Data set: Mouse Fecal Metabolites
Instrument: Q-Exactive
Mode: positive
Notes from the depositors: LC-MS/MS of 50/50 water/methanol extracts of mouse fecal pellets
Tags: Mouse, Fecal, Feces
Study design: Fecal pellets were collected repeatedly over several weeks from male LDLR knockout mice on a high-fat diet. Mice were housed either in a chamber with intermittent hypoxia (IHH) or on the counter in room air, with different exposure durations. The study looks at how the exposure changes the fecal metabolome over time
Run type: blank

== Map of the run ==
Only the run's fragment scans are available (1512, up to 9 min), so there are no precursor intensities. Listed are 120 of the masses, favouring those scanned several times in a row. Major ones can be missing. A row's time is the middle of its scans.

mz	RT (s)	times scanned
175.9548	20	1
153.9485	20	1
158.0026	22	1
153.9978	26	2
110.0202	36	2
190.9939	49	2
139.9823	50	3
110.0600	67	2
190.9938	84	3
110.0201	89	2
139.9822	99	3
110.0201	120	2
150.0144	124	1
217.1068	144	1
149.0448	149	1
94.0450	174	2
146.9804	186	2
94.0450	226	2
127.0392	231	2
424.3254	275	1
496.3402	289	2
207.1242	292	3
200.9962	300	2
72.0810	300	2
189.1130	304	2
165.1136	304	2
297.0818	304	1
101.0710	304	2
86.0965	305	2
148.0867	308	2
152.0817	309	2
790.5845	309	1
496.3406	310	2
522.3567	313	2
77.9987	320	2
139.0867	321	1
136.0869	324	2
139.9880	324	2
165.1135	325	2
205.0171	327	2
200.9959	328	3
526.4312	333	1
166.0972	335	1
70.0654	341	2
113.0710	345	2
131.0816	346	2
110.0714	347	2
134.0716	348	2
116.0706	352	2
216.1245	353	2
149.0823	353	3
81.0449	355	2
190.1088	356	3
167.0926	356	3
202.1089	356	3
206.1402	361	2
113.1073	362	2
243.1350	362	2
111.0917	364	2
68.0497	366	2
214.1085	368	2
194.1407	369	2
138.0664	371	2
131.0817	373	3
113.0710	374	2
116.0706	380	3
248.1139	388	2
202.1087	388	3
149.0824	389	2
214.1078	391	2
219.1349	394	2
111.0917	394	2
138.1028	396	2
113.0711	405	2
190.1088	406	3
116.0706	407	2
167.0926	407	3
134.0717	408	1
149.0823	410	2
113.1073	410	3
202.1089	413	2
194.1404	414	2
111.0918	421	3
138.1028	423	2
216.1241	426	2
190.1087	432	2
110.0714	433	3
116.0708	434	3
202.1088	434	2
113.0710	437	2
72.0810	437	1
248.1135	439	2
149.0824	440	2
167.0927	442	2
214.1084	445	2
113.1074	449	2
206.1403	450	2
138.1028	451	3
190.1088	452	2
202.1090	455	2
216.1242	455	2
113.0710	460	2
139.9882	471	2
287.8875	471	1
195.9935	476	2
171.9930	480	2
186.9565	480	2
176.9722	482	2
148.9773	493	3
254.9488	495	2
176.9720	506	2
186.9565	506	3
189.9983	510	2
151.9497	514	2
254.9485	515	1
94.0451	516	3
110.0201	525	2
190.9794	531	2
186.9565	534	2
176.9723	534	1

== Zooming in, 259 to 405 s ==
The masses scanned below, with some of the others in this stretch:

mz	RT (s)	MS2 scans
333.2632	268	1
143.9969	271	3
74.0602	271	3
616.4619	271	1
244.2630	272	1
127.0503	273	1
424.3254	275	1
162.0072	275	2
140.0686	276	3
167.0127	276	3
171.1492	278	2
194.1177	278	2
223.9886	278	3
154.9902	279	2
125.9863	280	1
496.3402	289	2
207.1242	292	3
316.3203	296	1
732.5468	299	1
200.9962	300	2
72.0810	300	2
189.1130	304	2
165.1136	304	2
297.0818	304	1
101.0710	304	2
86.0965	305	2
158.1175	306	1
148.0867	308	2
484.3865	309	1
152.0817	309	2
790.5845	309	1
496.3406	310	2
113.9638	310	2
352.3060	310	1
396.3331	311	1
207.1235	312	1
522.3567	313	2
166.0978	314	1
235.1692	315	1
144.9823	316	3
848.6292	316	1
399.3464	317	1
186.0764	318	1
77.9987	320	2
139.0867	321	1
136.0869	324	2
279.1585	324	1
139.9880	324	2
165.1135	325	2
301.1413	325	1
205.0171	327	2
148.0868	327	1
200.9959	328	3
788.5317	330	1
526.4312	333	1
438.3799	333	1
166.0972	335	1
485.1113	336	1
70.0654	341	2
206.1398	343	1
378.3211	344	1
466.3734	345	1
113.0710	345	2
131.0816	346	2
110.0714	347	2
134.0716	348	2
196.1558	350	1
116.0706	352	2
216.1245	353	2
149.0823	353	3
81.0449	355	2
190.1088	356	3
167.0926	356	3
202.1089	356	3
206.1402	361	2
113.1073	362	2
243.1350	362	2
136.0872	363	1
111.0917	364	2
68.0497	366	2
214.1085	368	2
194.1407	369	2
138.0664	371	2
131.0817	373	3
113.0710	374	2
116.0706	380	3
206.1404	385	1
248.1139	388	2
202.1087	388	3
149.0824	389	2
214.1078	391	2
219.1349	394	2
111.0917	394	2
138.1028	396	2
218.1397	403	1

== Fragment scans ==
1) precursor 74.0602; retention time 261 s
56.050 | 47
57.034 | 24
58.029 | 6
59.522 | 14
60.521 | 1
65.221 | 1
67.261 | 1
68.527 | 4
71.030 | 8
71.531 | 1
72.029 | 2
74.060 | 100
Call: Ion C3H8NO+, likely [M+H]+ of C3H7NO; structure open.
Fragment ions:
- 74.060 precursor
- 58.029 C2H4NO+
- 57.034 C3H5O+
- 56.050 C3H6N+
Candidates for C3H7NO [M+H]+, with the chance of each:
- Aminoacetone, CC(=O)CN (42%)
- Acetone oxime, CC(C)=NO (6%)
- N-Methylacetamide, CNC(C)=O (3%)
- 3-Aminopropanal, NCCC=O (3%)
- something else (46%)

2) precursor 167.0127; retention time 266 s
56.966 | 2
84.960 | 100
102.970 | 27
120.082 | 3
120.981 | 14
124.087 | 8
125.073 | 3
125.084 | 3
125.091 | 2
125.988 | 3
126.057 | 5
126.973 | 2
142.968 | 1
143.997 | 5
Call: Likely inorganic or metal-containing ion.

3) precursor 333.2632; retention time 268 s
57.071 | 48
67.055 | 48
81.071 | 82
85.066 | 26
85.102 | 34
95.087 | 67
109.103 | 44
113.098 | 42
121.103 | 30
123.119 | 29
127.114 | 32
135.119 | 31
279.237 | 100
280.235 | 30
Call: Composition C18H37O5+; not identified further. Likely class: Fatty Acyls.
Fragment ions:
- 113.098 C7H13O+
- 109.103 C8H13+
- 95.087 C7H11+
- 85.102 C6H13+
- 85.066 C5H9O+
- 81.071 C6H9+
- 67.055 C5H7+
- 57.071 C4H9+

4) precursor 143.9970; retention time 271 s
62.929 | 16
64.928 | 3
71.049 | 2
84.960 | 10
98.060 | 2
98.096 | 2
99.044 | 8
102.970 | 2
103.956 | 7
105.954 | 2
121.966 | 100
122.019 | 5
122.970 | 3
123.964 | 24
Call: Likely inorganic or metal-containing ion.

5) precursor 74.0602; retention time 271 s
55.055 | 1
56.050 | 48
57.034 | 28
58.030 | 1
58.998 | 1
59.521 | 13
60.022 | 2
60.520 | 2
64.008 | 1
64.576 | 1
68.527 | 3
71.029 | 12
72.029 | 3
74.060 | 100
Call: Ion C3H8NO+, likely [M+H]+ of C3H7NO; structure open.
Fragment ions:
- 74.060 precursor
- 57.034 C3H5O+
- 56.050 C3H6N+
Candidates for C3H7NO [M+H]+, with the chance of each:
- Aminoacetone, CC(=O)CN (26%)
- Propanamide, CCC(N)=O (4%)
- 3-Aminopropanal, NCCC=O (3%)
- something else (67%)

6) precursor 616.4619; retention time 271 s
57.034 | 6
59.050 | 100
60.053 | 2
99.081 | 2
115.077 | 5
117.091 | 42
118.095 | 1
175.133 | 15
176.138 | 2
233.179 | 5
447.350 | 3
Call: Likely PPG (10), CC(O)COC(C)COC(C)COC(C)COC(C)COC(C)COC(C)COC(C)COC(C)COC(C)CO (C30H62O11, [M+NH4]+). Likely class: Organooxygen compounds.
Fragment ions:
- 175.133 C9H19O3+
- 117.091 C6H13O2+
- 115.077 C6H11O2+
- 59.050 C3H7O+
- 57.034 C3H5O+
Candidates for C30H62O11 [M+NH4]+, with the chance of each:
- PPG (10), CC(O)COC(C)COC(C)COC(C)COC(C)COC(C)COC(C)COC(C)COC(C)COC(C)CO (81%)
- CC(O)COC(C)COC(C)COC(C)COC(C)COCC(C)OCC(C)OCC(C)OCC(C)OCC(C)O (6%)
- something else (13%)

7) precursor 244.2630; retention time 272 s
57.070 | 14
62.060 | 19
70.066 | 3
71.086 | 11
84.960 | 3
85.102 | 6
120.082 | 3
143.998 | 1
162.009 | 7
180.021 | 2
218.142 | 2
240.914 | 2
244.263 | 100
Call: Ion C15H34NO+, likely [M+H]+ of C15H33NO; structure open.
Fragment ions:
- 244.263 precursor
- 85.102 C6H13+
- 71.086 C5H11+
- 70.066 C4H8N+
- 62.060 C2H8NO+
- 57.070 C4H9+
Candidates for C15H33NO [M+H]+, with the chance of each:
- 2-(tridecan-2-ylamino)ethanol, CCCCCCCCCCCC(C)NCCO (15%)
- something else (85%)

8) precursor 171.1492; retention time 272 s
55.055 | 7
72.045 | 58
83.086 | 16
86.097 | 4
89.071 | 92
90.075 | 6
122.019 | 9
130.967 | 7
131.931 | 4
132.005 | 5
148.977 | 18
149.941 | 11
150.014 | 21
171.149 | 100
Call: [M+H]+ of C9H18N2O; best candidate, uncertain: 3-Cyclohexyl-1,1-dimethylurea, CN(C)C(=O)NC1CCCCC1.
Fragment ions:
- 171.149 precursor
- 89.071 C3H9N2O+
- 86.097 C5H12N+
- 83.086 C6H11+
- 72.045 C3H6NO+
- 55.055 C4H7+
Candidates for C9H18N2O [M+H]+, with the chance of each:
- 3-Cyclohexyl-1,1-dimethylurea, CN(C)C(=O)NC1CCCCC1 (62%)
- something else (38%)

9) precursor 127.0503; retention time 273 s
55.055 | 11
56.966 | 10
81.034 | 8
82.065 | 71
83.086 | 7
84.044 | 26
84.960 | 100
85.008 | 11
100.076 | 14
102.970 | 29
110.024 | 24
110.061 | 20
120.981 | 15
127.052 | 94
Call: Mass differences fit NH3 to 110.024, HNCO to 84.044. Fragments with one fitting formula: 110.024 C5H4NO2+, 84.044 C4H6NO+, 55.055 C4H7+. No confident formula. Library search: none.

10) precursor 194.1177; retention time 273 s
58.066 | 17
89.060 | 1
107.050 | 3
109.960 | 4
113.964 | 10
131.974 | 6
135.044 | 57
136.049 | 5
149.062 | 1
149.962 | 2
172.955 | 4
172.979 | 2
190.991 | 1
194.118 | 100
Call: Ion C11H16NO2+, likely [M+H]+ of C11H15NO2; structure open. This scan alone may not settle the call.
Fragment ions:
- 194.118 precursor
- 135.044 C8H7O2+
- 107.050 C7H7O+
- 58.066 C3H8N+

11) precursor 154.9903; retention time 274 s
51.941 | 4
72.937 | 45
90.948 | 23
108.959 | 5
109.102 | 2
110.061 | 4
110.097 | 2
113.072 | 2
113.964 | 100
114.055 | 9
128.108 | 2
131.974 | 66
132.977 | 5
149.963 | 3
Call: Likely inorganic or metal-containing ion.

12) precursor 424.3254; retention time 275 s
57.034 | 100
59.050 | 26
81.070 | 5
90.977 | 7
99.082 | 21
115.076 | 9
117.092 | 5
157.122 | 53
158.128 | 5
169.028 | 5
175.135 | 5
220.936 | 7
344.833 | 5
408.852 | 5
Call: Ion C21H46NO7+, likely [M+NH4]+ of C21H42O7; structure open. Likely class: Organooxygen compounds.
Fragment ions:
- 175.135 C9H19O3+
- 157.122 C9H17O2+
- 117.092 C6H13O2+
- 115.076 C6H11O2+
- 99.082 C6H11O+
- 81.070 C6H9+
- 59.050 C3H7O+
- 57.034 C3H5O+
Candidates for C21H42O7 [M+NH4]+, with the chance of each:
- C=CCOCC(C)OCC(C)OCC(C)OCC(C)OCC(C)OCC(C)O (48%)
- C=CCOC(C)COC(C)COC(C)COC(C)COC(C)COC(C)CO (in silico) (4%)
- something else (48%)

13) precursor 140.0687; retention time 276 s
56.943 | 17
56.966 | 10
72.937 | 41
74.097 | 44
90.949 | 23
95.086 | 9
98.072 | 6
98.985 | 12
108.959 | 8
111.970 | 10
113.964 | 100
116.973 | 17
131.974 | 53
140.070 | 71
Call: No confident formula. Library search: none.

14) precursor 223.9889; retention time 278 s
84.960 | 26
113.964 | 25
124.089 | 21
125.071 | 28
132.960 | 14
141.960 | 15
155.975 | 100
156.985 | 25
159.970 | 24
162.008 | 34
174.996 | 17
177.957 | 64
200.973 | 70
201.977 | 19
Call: Likely inorganic or metal-containing ion.

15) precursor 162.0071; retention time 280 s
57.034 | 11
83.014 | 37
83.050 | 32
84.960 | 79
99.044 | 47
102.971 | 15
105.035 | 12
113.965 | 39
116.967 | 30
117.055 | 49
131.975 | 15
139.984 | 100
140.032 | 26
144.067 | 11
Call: Fragments with one fitting formula: 83.014 C4H3O2+, 57.034 C3H5O+. No confident formula. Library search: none.

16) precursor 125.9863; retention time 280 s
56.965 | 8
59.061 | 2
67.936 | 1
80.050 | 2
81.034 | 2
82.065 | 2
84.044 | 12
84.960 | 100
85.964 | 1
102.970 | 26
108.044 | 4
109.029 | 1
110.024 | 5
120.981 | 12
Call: Probably not a sample metabolite as such: calcium adduct ion, CaC3H4NO2+.

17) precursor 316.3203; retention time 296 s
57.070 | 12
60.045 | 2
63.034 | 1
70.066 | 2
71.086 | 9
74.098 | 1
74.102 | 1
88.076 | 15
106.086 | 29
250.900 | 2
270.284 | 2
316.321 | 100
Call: Composition C19H42NO2+; not identified further.
Fragment ions:
- 316.321 precursor
- 71.086 C5H11+
- 57.070 C4H9+

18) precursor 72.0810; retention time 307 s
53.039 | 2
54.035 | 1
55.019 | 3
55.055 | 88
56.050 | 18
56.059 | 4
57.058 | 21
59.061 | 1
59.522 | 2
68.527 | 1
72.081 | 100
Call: Ion C4H10N+, likely [M+H]+ of C4H9N; structure open. This scan alone may not settle the call.
Fragment ions:
- 72.081 precursor
- 56.050 C3H6N+
- 55.055 C4H7+

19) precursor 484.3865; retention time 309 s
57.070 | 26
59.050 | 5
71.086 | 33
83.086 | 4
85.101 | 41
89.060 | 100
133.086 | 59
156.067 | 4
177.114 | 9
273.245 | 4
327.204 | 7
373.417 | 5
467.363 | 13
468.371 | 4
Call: [M+NH4]+ of C24H50O8; a weak lead is CCCCCCCCCCOCCOCCOCCOCCOCCOCCOCCO or something close to it. Likely class: Organooxygen compounds.
Fragment ions:
- 327.204 C14H31O8+
- 177.114 C8H17O4+
- 133.086 C6H13O3+
- 89.060 C4H9O2+
- 85.101 C6H13+
- 71.086 C5H11+
- 59.050 C3H7O+
- 57.070 C4H9+

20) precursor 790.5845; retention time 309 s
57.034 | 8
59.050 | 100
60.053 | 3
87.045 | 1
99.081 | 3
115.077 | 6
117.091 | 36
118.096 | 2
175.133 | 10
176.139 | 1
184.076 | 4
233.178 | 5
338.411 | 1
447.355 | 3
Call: Likely CC(O)COC(C)COC(C)COC(C)COC(C)COC(C)COC(C)COC(C)COC(C)COC(C)COC(C)COC(C)COC(C)CO (C39H80O14, [M+NH4]+).
Fragment ions:
- 175.133 C9H19O3+
- 117.091 C6H13O2+
- 115.077 C6H11O2+
- 59.050 C3H7O+
- 57.034 C3H5O+
Candidates for C39H80O14 [M+NH4]+, with the chance of each:
- CC(O)COC(C)COC(C)COC(C)COC(C)COC(C)COC(C)COC(C)COC(C)COC(C)COC(C)COC(C)COC(C)CO (77%)
- something else (23%)

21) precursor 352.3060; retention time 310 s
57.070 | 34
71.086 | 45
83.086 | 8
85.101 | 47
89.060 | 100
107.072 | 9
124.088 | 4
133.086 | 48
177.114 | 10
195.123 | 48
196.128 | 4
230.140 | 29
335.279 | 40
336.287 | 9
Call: [M+NH4]+ of C18H38O5; a weak lead is 2-[2-[2-(2-decoxyethoxy)ethoxy]ethoxy]ethanol, CCCCCCCCCCOCCOCCOCCOCCO or something close to it. Likely class: Organooxygen compounds.
Fragment ions:
- 335.279 C18H39O5+
- 195.123 C8H19O5+
- 107.072 C4H11O3+
- 85.101 C6H13+
- 83.086 C6H11+
- 71.086 C5H11+
- 57.070 C4H9+

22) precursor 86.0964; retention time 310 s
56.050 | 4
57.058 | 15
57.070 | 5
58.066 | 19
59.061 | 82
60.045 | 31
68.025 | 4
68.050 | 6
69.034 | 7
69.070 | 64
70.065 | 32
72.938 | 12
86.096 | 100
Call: Ion C5H12N+, likely [M+H]+ of C5H11N; structure open.
Fragment ions:
- 86.096 precursor
- 70.065 C4H8N+
- 69.070 C5H9+
- 58.066 C3H8N+
- 57.070 C4H9+
- 56.050 C3H6N+
Candidates for C5H11N [M+H]+, with the chance of each:
- Cyclopentylamine, NC1CCCC1 (38%)
- Piperidine, C1CCNCC1 (11%)
- something else (51%)

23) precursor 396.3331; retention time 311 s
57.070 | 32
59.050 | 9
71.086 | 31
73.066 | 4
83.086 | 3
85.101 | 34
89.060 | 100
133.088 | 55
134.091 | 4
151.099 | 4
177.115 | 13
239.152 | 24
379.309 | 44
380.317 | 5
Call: Composition C20H46NO6+; not identified further. Likely class: Organooxygen compounds.
Fragment ions:
- 379.309 C20H43O6+
- 89.060 C4H9O2+
- 85.101 C6H13+
- 71.086 C5H11+
- 59.050 C3H7O+
- 57.070 C4H9+

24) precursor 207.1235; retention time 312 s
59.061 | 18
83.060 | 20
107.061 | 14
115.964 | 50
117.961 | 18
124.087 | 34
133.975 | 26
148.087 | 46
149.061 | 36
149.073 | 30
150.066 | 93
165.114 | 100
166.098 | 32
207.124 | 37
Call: Best ion formula, uncertain: C10H15N4O+.
Fragment ions:
- 207.124 precursor
- 166.098 C8H12N3O+
- 165.114 C8H13N4+
- 150.066 C7H8N3O+
- 149.073 C8H9N2O+
- 148.087 C8H10N3+
- 124.087 C6H10N3+
- 107.061 C6H7N2+
- 83.060 C4H7N2+
- 59.061 C2H7N2+

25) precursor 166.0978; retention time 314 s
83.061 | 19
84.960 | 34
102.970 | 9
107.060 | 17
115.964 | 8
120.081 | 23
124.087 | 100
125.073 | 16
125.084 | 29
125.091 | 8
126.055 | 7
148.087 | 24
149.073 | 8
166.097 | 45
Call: Ion C8H12N3O+, likely [M+H]+ of C8H11N3O; structure open.
Fragment ions:
- 166.097 precursor
- 149.073 C8H9N2O+
- 148.087 C8H10N3+
- 124.087 C6H10N3+
- 107.060 C6H7N2+
- 83.061 C4H7N2+
Candidates for C8H11N3O [M+H]+, with the chance of each:
- N-(2,5-dimethylpyrimidin-4-yl)acetamide, CC(=O)Nc1nc(C)ncc1C (in silico) (9%)
- CC(=O)Nc1cnc(C)nc1C (in silico) (4%)
- CC(=O)Nc1nc(C)cnc1C (in silico) (4%)
- something else (83%)

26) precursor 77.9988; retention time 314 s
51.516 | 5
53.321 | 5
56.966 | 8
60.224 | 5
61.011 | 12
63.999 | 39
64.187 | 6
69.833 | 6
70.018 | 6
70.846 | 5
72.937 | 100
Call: Likely inorganic or metal-containing ion. This scan alone may not settle the call.

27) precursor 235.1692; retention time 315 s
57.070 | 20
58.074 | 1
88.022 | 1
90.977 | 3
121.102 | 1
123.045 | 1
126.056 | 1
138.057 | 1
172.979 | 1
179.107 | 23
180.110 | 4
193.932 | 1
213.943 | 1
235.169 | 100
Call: Likely 3,5-Ditert-butyl-4-hydroxybenzaldehyde, CC(C)(C)c1cc(C=O)cc(C(C)(C)C)c1O (C15H22O2, [M+H]+).
Fragment ions:
- 235.169 precursor
- 179.107 C11H15O2+ (*c1cc(C=O)cc(C(C)(C)C)c1O)
- 57.070 C4H9+ (*C(C)(C)C)
Candidates for C15H22O2 [M+H]+, with the chance of each:
- 3,5-Ditert-butyl-4-hydroxybenzaldehyde, CC(C)(C)c1cc(C=O)cc(C(C)(C)C)c1O (86%)
- 3,5-Di-tert-butylsalicylaldehyde, CC(C)(C)c1cc(C=O)c(O)c(C(C)(C)C)c1 (6%)
- something else (8%)

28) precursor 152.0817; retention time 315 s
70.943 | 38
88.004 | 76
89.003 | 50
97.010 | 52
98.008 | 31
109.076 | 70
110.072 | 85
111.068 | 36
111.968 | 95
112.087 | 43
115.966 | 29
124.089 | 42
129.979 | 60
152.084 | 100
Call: Mass differences fit C2H2O to 110.072, HNCO to 109.076. Fragments with one fitting formula: 109.076 C6H9N2+. No confident formula. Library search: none.

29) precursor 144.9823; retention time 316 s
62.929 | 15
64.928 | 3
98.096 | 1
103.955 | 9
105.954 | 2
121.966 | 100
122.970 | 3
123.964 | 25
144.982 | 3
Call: Likely inorganic or metal-containing ion.

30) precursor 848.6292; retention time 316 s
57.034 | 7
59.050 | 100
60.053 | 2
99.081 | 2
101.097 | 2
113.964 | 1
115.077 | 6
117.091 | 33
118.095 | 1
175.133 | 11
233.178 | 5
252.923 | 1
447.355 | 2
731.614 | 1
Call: Likely CC(O)COC(C)COC(C)COC(C)COC(C)COC(C)COC(C)COC(C)COC(C)COC(C)COC(C)COC(C)COC(C)COC(C)CO (C42H86O15, [M+NH4]+). Likely class: Organooxygen compounds.
Fragment ions:
- 175.133 C9H19O3+
- 117.091 C6H13O2+
- 115.077 C6H11O2+
- 59.050 C3H7O+
- 57.034 C3H5O+
Candidates for C42H86O15 [M+NH4]+, with the chance of each:
- CC(O)COC(C)COC(C)COC(C)COC(C)COC(C)COC(C)COC(C)COC(C)COC(C)COC(C)COC(C)COC(C)COC(C)CO (80%)
- something else (20%)

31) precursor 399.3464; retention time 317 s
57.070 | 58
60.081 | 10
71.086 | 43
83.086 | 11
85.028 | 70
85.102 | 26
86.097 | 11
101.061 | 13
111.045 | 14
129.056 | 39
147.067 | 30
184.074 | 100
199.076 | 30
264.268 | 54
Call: Fragments with one fitting formula: 101.061 C5H9O2+, 86.097 C5H12N+, 85.102 C6H13+, 85.028 C4H5O2+, 83.086 C6H11+, 71.086 C5H11+, 60.081 C3H10N+, 57.070 C4H9+. No confident formula. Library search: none.

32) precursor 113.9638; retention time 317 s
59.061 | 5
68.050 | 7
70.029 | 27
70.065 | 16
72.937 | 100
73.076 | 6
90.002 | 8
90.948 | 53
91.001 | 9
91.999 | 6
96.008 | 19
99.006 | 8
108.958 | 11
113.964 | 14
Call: Probably not a sample metabolite as such: iron adduct ion, FeC2H4NO+. This scan alone may not settle the call.

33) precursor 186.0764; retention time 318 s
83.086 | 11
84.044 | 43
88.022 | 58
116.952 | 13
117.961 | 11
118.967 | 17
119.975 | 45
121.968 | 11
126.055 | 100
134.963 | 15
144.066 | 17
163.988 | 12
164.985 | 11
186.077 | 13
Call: Composition C8H12NO4+; not identified further.

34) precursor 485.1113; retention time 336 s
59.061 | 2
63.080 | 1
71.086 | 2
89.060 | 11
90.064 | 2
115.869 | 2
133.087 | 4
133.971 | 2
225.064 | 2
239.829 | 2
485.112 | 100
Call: Composition C23H21F3N2NaO3S+; not identified further. This ion alone may not settle the call.
Fragment ions:
- 485.112 precursor
- 133.971 C3HFNO2S+
- 71.086 C5H11+
- 59.061 C2H7N2+

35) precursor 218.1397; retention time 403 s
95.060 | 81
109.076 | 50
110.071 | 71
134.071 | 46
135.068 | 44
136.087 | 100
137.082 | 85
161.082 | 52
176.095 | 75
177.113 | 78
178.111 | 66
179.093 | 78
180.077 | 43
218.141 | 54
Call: Composition C11H16N5+; not identified further.
Fragment ions:
- 218.141 precursor
- 161.082 C8H9N4+
- 137.082 C6H9N4+
- 136.087 C7H10N3+
- 135.068 C6H7N4+
- 134.071 C7H8N3+
- 110.071 C5H8N3+
- 109.076 C6H9N2+
- 95.060 C5H7N2+

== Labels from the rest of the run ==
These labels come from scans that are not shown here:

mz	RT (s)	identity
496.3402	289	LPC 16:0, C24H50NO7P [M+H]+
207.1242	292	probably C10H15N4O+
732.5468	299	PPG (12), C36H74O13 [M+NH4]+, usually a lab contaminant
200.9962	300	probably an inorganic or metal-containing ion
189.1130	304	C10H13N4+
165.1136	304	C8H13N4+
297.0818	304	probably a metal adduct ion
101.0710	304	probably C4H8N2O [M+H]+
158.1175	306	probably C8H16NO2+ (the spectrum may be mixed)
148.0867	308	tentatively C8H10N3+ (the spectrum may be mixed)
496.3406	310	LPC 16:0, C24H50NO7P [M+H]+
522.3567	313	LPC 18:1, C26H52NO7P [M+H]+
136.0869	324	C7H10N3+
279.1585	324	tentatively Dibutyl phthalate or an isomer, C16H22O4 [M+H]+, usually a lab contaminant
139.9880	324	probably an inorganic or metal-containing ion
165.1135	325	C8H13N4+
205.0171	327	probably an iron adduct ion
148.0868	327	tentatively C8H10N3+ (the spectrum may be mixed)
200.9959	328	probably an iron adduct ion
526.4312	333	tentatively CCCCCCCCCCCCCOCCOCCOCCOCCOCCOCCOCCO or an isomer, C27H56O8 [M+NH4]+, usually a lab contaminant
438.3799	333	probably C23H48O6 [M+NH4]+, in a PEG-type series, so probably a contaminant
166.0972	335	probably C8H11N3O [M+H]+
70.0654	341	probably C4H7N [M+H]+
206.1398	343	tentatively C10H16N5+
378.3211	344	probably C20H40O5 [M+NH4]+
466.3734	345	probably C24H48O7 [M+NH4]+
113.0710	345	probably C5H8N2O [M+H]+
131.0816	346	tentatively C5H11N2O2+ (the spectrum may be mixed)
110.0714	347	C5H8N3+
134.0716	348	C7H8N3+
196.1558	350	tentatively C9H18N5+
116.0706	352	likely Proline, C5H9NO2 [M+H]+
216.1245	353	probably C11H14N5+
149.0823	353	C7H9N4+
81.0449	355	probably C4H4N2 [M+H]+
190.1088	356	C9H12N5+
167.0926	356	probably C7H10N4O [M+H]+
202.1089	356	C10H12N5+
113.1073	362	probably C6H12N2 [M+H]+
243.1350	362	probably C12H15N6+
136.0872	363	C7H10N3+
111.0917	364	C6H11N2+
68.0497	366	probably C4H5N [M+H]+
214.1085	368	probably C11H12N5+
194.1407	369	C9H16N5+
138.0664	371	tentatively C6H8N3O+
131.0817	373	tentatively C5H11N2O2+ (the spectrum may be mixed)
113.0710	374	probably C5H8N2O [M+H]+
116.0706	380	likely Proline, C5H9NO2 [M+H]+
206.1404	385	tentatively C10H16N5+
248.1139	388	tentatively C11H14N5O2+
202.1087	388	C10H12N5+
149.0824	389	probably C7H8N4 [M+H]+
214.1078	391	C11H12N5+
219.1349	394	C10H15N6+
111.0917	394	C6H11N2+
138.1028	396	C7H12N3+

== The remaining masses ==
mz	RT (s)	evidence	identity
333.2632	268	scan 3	C18H37O5+
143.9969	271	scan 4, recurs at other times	probably an inorganic or metal-containing ion (perhaps background, or a peak's tail)
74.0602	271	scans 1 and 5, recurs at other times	probably C3H7NO [M+H]+ (perhaps background, or a peak's tail)
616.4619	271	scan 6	likely PPG (10), C30H62O11 [M+NH4]+, usually a lab contaminant
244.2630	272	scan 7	probably C15H33NO [M+H]+
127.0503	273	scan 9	no label
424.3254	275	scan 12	probably C21H42O7 [M+NH4]+
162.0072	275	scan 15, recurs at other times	no label (perhaps background, or a peak's tail)
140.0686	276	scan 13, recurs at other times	no label (perhaps background, or a peak's tail)
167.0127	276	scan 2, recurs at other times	probably an inorganic or metal-containing ion (perhaps background, or a peak's tail)
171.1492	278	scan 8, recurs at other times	tentatively 3-Cyclohexyl-1,1-dimethylurea, C9H18N2O [M+H]+ (perhaps background, or a peak's tail)
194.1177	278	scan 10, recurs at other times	probably C11H15NO2 [M+H]+ (perhaps background, or a peak's tail)
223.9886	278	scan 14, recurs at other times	probably an inorganic or metal-containing ion (perhaps background, or a peak's tail)
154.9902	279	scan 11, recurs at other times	probably an inorganic or metal-containing ion (perhaps background, or a peak's tail)
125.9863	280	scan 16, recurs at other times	probably a calcium adduct ion (perhaps background, or a peak's tail)
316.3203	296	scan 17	C19H42NO2+
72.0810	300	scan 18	probably C4H9N [M+H]+
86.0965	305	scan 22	probably C5H11N [M+H]+
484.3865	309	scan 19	tentatively CCCCCCCCCCOCCOCCOCCOCCOCCOCCOCCO or an isomer, C24H50O8 [M+NH4]+, usually a lab contaminant
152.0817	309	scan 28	no label
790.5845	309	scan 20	likely CC(O)COC(C)COC(C)COC(C)COC(C)COC(C)COC(C)COC(C)COC(C)COC(C)COC(C)COC(C)COC(C)CO, C39H80O14 [M+NH4]+, usually a lab contaminant
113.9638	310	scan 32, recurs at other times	probably an iron adduct ion (perhaps background, or a peak's tail)
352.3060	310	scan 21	tentatively 2-[2-[2-(2-decoxyethoxy)ethoxy]ethoxy]ethanol or an isomer, C18H38O5 [M+NH4]+, usually a lab contaminant
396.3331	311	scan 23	C20H46NO6+
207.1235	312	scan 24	tentatively C10H15N4O+
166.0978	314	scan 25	probably C8H11N3O [M+H]+
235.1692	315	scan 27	likely 3,5-Ditert-butyl-4-hydroxybenzaldehyde, C15H22O2 [M+H]+, usually a lab contaminant
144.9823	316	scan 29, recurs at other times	probably an inorganic or metal-containing ion (perhaps background, or a peak's tail)
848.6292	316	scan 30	likely CC(O)COC(C)COC(C)COC(C)COC(C)COC(C)COC(C)COC(C)COC(C)COC(C)COC(C)COC(C)COC(C)COC(C)CO, C42H86O15 [M+NH4]+, usually a lab contaminant
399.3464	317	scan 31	no label
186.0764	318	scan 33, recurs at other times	probably C8H12NO4+ (perhaps background, or a peak's tail)
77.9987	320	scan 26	probably an inorganic or metal-containing ion
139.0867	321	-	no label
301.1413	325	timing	probably [M+Na]+ of the molecule that gives 279.1585 (tentatively Dibutyl phthalate or an isomer), usually a lab contaminant
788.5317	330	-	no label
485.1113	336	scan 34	probably C23H21F3N2NaO3S+
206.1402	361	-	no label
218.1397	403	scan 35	C11H16N5+

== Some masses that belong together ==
- At 324 s, 2 masses probably come from one molecule, tentatively Dibutyl phthalate or an isomer (C16H22O4), usually a lab contaminant: 279.1585 [M+H]+ and 301.1413 [M+Na]+.